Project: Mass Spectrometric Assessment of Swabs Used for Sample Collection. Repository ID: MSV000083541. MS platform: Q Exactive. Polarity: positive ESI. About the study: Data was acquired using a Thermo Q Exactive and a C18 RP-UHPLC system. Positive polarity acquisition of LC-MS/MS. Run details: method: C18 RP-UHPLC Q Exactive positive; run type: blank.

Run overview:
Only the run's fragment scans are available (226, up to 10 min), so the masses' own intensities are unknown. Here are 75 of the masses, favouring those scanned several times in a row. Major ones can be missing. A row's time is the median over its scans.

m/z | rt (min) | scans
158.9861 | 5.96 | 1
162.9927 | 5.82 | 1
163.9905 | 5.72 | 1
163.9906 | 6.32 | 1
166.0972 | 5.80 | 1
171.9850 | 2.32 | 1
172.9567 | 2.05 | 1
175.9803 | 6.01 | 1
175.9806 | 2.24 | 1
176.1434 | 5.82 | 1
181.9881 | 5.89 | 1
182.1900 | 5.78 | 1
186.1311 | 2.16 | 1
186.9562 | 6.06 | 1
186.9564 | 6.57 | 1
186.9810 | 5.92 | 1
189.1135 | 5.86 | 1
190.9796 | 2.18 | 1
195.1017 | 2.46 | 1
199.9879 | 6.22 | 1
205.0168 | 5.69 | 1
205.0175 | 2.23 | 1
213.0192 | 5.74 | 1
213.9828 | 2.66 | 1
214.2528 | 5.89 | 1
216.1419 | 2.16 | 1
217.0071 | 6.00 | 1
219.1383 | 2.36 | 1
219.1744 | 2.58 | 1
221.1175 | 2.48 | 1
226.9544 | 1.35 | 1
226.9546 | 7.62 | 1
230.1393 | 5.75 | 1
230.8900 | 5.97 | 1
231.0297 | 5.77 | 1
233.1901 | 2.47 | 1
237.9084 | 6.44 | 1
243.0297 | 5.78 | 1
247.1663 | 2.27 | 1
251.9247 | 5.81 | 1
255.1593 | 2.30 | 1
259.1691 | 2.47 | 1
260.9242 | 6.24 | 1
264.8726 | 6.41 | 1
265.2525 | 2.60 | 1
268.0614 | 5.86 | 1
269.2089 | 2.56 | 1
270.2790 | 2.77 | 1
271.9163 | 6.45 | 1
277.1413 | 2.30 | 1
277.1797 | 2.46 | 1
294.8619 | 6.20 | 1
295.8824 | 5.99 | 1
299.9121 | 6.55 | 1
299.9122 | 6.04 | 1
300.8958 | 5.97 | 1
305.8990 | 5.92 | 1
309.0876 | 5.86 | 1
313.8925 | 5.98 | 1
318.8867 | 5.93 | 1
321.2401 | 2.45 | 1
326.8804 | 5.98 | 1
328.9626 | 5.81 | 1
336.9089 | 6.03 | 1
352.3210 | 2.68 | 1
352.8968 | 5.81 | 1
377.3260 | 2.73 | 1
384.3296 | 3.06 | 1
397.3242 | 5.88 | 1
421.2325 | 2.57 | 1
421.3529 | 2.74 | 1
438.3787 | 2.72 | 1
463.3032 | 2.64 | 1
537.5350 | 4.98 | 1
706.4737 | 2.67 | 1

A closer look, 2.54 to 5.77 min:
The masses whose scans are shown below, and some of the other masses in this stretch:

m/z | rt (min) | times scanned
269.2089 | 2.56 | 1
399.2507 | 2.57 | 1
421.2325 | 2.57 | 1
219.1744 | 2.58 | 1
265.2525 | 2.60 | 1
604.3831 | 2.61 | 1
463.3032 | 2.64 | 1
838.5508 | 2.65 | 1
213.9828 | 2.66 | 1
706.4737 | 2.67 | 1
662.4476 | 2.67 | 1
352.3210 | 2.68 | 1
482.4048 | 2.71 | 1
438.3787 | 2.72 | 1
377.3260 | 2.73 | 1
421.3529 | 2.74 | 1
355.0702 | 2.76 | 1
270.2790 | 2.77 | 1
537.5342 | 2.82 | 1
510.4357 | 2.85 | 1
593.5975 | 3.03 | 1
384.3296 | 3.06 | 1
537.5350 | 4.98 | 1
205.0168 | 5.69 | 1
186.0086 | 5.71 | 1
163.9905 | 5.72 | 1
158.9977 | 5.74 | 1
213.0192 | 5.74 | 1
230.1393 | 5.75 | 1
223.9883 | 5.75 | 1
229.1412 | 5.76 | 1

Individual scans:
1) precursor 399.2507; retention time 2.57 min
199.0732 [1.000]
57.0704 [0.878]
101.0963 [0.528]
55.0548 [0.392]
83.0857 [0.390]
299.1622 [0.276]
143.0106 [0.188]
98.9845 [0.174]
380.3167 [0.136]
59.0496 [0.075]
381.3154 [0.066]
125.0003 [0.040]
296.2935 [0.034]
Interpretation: Tri(butoxyethyl)phosphate, CCCCOCCOP(=O)(OCCOCCCC)OCCOCCCC or a close isomer (C18H39O7P, [M+H]+). Class: Organic phosphoric acids and derivatives.
Peak assignments: 299.1622: C12H28O6P+ (C6H12O lost) | 199.0732: C6H16O5P+ | 143.0106: C2H8O5P+ | 101.0963: C6H13O+ | 98.9845: H4O4P+ | 83.0857: C6H11+ | 59.0496: C3H7O+ | 57.0704: C4H9+ | 55.0548: C4H7+
Structure candidates for C18H39O7P [M+H]+, most likely first: Tri(butoxyethyl)phosphate, CCCCOCCOP(=O)(OCCOCCCC)OCCOCCCC, p=0.48 | none of these, p=0.52

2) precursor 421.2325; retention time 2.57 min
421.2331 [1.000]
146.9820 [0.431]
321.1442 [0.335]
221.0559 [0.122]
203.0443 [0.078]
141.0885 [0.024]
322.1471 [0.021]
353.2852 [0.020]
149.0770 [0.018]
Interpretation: Elutes with scan 1, and the two masses fit one molecule, C18H39O7P, as [M+H]+ there and [M+Na]+ here. That would make the ion C18H39NaO7P+.
Peak assignments: 421.2331: C18H39NaO7P+ (precursor) | 321.1442: C12H27NaO6P+ (C6H12O lost) | 221.0559: C6H15NaO5P+ | 203.0443: C6H13NaO4P+ | 146.9820: C2H5NaO4P+ | 141.0885: C6H14NaO2+

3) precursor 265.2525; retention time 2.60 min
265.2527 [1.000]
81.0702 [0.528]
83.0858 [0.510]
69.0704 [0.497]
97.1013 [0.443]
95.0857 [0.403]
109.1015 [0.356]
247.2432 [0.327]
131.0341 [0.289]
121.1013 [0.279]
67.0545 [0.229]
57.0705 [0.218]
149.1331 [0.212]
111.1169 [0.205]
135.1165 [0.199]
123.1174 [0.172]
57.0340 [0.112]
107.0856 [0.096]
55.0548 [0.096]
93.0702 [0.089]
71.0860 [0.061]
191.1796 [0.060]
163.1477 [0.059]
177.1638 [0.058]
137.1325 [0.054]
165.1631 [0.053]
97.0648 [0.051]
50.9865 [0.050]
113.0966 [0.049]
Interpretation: C18H34O2, seen as [M+H-H2O]+: FA 18:1. Belongs to fatty acid.
Peak assignments: 265.2527: C18H33O+ (precursor) | 247.2432: C18H31+ (H2O lost) | 191.1796: C14H23+ (C4H10O lost) | 177.1638: C13H21+ (C5H12O lost) | 165.1631: C12H21+ (C6H12O lost) | 163.1477: C12H19+ (C6H14O lost) | 149.1331: C11H17+ (C7H16O lost) | 137.1325: C10H17+ (C8H16O lost) | 135.1165: C10H15+ (C8H18O lost) | 123.1174: C9H15+ (C9H18O lost) | 121.1013: C9H13+ (C9H20O lost) | 111.1169: C8H15+ (C10H18O lost) | 109.1015: C8H13+ (C10H20O lost) | 107.0856: C8H11+ (C10H22O lost) | 97.1013: C7H13+ (C11H20O lost) | 97.0648: C6H9O+ (C12H24 lost) | 95.0857: C7H11+ (C11H22O lost) | 93.0702: C7H9+ (C11H24O lost) | 83.0858: C6H11+ (C12H22O lost) | 81.0702: C6H9+ (C12H24O lost) | 71.0860: C5H11+ (C13H22O lost) | 69.0704: C5H9+ (C13H24O lost) | 67.0545: C5H7+ (C13H26O lost) | 57.0705: C4H9+ | 57.0340: C3H5O+ | 55.0548: C4H7+

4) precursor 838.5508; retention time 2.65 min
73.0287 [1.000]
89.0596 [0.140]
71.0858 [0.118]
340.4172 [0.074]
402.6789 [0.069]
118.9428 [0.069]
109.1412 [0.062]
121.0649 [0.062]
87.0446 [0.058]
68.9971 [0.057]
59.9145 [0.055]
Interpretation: No annotation.

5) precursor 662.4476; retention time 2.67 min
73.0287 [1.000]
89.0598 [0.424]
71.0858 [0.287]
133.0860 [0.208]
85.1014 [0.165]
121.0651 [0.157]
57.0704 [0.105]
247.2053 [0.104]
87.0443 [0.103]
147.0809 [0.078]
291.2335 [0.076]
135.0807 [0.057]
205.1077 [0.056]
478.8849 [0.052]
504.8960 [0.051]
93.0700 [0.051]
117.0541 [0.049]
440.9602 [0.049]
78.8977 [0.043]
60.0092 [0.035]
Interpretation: Ion C34H64NO11+, likely [M+NH4]+ of C34H60O11; structure open. Class: Benzene and substituted derivatives.
Peak assignments: 291.2335: C19H31O2+ | 247.2053: C17H27O+ | 205.1077: C9H17O5+ | 147.0809: C10H11O+ | 135.0807: C9H11O+ | 133.0860: C6H13O3+ | 121.0651: C8H9O+ | 117.0541: C5H9O3+ | 93.0700: C7H9+ | 89.0598: C4H9O2+ | 87.0443: C4H7O2+ | 85.1014: C6H13+ | 73.0287: C3H5O2+ | 71.0858: C5H11+ | 57.0704: C4H9+
Structure candidates for C34H60O11 [M+NH4]+, most likely first: CCCCCCCCCc1ccc(OCCOCCOCCOCCOCCOCCOCCOCCOCCOC=O)cc1 (in silico), p=0.14 | CCCCCCCCCc1ccc(OCCOCCOCCOCCOCCOCCOCCOCCOCCC(=O)O)cc1, p=0.13 | CCCCCCCCCc1ccc(OCCOCCOCCOCCOCCOCCOCCOCCOCC(=O)OC)cc1, p=0.05 | none of these, p=0.68

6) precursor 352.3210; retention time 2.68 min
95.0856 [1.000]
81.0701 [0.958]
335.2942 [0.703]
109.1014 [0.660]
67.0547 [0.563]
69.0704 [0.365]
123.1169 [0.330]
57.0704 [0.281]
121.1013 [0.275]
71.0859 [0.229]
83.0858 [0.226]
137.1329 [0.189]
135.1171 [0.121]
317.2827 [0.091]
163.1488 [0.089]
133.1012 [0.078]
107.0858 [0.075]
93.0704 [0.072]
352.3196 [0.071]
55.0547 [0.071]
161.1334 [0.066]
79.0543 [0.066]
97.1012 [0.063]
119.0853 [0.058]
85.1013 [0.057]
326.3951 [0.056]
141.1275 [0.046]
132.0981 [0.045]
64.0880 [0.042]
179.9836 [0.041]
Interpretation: Tentatively the lipid FA 22:3 (C22H38O2, [M+NH4]+).
Peak assignments: 352.3196: C22H42NO2+ (precursor) | 335.2942: C22H39O2+ (NH3 lost) | 317.2827: C22H37O+ (H2O + NH3 lost) | 163.1488: C12H19+ (C10H23NO2 lost) | 161.1334: C12H17+ | 141.1275: C9H17O+ | 137.1329: C10H17+ | 135.1171: C10H15+ | 133.1012: C10H13+ | 123.1169: C9H15+ | 121.1013: C9H13+ | 119.0853: C9H11+ | 109.1014: C8H13+ | 107.0858: C8H11+ | 97.1012: C7H13+ | 95.0856: C7H11+ | 93.0704: C7H9+ | 85.1013: C6H13+ | 83.0858: C6H11+ | 81.0701: C6H9+ | 79.0543: C6H7+ | 71.0859: C5H11+ | 69.0704: C5H9+ | 67.0547: C5H7+ | 57.0704: C4H9+ | 55.0547: C4H7+

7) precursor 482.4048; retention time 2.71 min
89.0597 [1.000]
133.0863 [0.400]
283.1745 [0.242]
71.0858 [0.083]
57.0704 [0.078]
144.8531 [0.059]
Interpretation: Ion C25H56NO7+, likely [M+NH4]+ of C25H52O7; structure open. Class: Organooxygen compounds.
Peak assignments: 283.1745: C12H27O7+ (C13H29N lost) | 71.0858: C5H11+ | 57.0704: C4H9+
Structure candidates for C25H52O7 [M+NH4]+, most likely first: CCCCCCCCCCCCCOCCOCCOCCOCCOCCOCCO, p=0.28 | CCCCCCCCCCCC(C)OCCOCCOCCOCCOCCOCCO (in silico), p=0.06 | none of these, p=0.66

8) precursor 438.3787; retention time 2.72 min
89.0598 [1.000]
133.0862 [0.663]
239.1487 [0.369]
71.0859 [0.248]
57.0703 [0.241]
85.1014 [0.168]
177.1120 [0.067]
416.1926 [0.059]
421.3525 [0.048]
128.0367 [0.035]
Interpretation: Ion C23H52NO6+, likely [M+NH4]+ of C23H48O6; structure open. Class: Organooxygen compounds.
Peak assignments: 421.3525: C23H49O6+ (NH3 lost) | 239.1487: C10H23O6+ (C13H29N lost) | 85.1014: C6H13+ | 71.0859: C5H11+ | 57.0703: C4H9+

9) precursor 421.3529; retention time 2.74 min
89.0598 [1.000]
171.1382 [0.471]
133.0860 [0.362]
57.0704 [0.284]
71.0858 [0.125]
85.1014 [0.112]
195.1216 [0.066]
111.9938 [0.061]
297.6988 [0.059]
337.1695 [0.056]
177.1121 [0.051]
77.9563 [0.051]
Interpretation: Appears at about the same time as scan 8, and the two masses fit one molecule, C23H48O6, as [M+NH4]+ there and [M+H]+ here. Tentatively 2-[2-[2-[2-(2-tridecoxyethoxy)ethoxy]ethoxy]ethoxy]ethanol, CCCCCCCCCCCCCOCCOCCOCCOCCOCCO or a related isomer (C23H48O6, [M+H]+). Class: Organooxygen compounds.
Peak assignments: 171.1382: C10H19O2+ | 85.1014: C6H13+ | 71.0858: C5H11+ | 57.0704: C4H9+

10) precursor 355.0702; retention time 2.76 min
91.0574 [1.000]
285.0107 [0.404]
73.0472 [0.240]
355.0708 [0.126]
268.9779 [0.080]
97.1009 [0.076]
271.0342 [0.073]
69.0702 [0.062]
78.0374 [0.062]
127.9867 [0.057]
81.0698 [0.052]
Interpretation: Likely siloxane background ion.

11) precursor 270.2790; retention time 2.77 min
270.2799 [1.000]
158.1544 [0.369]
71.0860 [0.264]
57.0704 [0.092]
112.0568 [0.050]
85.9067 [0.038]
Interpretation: Ion C17H36NO+, likely [M+H]+ of C17H35NO; structure open.
Peak assignments: 270.2799: C17H36NO+ (precursor) | 158.1544: C9H20NO+ (C8H16 lost) | 71.0860: C5H11+ (C12H25NO lost) | 57.0704: C4H9+
Structure candidates for C17H35NO [M+H]+, most likely first: N,N-bis(2-ethylhexyl)formamide, CCCCC(CC)CN(C=O)CC(CC)CCCC, p=0.28 | N,N-dioctylformamide, CCCCCCCCN(C=O)CCCCCCCC, p=0.06 | N-octylnonanamide, CCCCCCCCNC(=O)CCCCCCCC, p=0.04 | none of these, p=0.62

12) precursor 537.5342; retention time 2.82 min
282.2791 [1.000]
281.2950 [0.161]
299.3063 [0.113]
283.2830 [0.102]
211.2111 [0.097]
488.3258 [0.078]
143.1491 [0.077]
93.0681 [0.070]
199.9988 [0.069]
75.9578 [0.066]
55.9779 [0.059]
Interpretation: Ranked ion formulas (unconfirmed): C34H69N2O2+ 0.30.

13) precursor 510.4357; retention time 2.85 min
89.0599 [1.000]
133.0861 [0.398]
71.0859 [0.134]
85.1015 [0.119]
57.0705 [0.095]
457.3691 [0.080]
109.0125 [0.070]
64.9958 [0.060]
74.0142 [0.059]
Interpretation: Tentatively CCCCCCCCCCCCCCCOCCOCCOCCOCCOCCOCCO or a related isomer (C27H56O7, [M+NH4]+). Class: Organooxygen compounds.
Peak assignments: 109.0125: C2H5O5+ | 85.1015: C6H13+ | 71.0859: C5H11+ | 57.0705: C4H9+
Structure candidates for C27H56O7 [M+NH4]+, most likely first: CCCCCCCCCCCCCCCOCCOCCOCCOCCOCCOCCO, p=0.37 | none of these, p=0.63

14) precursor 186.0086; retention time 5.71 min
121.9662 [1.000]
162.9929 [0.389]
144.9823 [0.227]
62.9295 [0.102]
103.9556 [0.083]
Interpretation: Likely inorganic or metal-containing ion.

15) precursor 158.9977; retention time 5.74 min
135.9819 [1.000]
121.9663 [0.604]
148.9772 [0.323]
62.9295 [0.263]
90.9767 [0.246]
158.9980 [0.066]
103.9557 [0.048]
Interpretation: Likely inorganic or metal-containing ion.

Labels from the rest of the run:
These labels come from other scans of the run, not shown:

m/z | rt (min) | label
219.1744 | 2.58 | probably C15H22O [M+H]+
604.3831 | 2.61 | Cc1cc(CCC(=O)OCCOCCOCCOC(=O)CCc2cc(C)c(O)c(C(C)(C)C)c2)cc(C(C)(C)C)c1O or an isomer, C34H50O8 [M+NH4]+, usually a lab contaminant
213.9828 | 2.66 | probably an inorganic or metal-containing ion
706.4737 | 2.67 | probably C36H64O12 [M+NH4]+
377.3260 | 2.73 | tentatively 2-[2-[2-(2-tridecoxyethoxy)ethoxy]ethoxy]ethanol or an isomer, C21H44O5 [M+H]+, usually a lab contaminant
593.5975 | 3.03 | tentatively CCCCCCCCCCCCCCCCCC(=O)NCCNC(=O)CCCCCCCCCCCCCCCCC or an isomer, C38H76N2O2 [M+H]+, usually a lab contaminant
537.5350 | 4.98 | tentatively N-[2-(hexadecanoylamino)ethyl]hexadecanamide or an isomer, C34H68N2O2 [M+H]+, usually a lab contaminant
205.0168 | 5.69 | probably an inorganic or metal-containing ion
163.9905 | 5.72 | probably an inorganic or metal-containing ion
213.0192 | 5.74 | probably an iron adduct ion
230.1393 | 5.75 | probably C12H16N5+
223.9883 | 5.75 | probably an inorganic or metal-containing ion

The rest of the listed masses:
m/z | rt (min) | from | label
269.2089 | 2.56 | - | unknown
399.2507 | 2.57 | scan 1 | Tri(butoxyethyl)phosphate or an isomer, C18H39O7P [M+H]+, usually a lab contaminant
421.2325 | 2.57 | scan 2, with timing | probably [M+Na]+ of the molecule that gives 399.2507 (Tri(butoxyethyl)phosphate or an isomer), usually a lab contaminant
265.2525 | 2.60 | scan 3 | putatively FA 18:1, C18H34O2 [M+H-H2O]+
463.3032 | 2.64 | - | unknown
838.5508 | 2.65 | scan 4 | unknown
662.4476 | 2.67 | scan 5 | probably C34H60O11 [M+NH4]+
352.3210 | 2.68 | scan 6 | tentatively FA 22:3, C22H38O2 [M+NH4]+
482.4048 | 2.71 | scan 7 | probably C25H52O7 [M+NH4]+
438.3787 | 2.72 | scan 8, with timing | probably [M+NH4]+ of the molecule that gives 421.3529 (C23H48O6), usually a lab contaminant
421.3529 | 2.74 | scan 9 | tentatively 2-[2-[2-[2-(2-tridecoxyethoxy)ethoxy]ethoxy]ethoxy]ethanol or an isomer, C23H48O6 [M+H]+, usually a lab contaminant
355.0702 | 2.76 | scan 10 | probably a siloxane background ion
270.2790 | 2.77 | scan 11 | probably C17H35NO [M+H]+
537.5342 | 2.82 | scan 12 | unknown
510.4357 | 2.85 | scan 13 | tentatively CCCCCCCCCCCCCCCOCCOCCOCCOCCOCCOCCO or an isomer, C27H56O7 [M+NH4]+, usually a lab contaminant
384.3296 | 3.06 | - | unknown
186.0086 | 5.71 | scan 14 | probably an inorganic or metal-containing ion
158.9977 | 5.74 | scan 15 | probably an inorganic or metal-containing ion
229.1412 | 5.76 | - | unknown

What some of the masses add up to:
- At 2.57 min, 2 masses probably come from one molecule, Tri(butoxyethyl)phosphate or an isomer (C18H39O7P), usually a lab contaminant: 399.2507 [M+H]+ and 421.2325 [M+Na]+.
- At 2.74 min, 2 masses probably come from one molecule, tentatively 2-[2-[2-[2-(2-tridecoxyethoxy)ethoxy]ethoxy]ethoxy]ethanol or an isomer (C23H48O6), usually a lab contaminant: 421.3529 [M+H]+ and 438.3787 [M+NH4]+.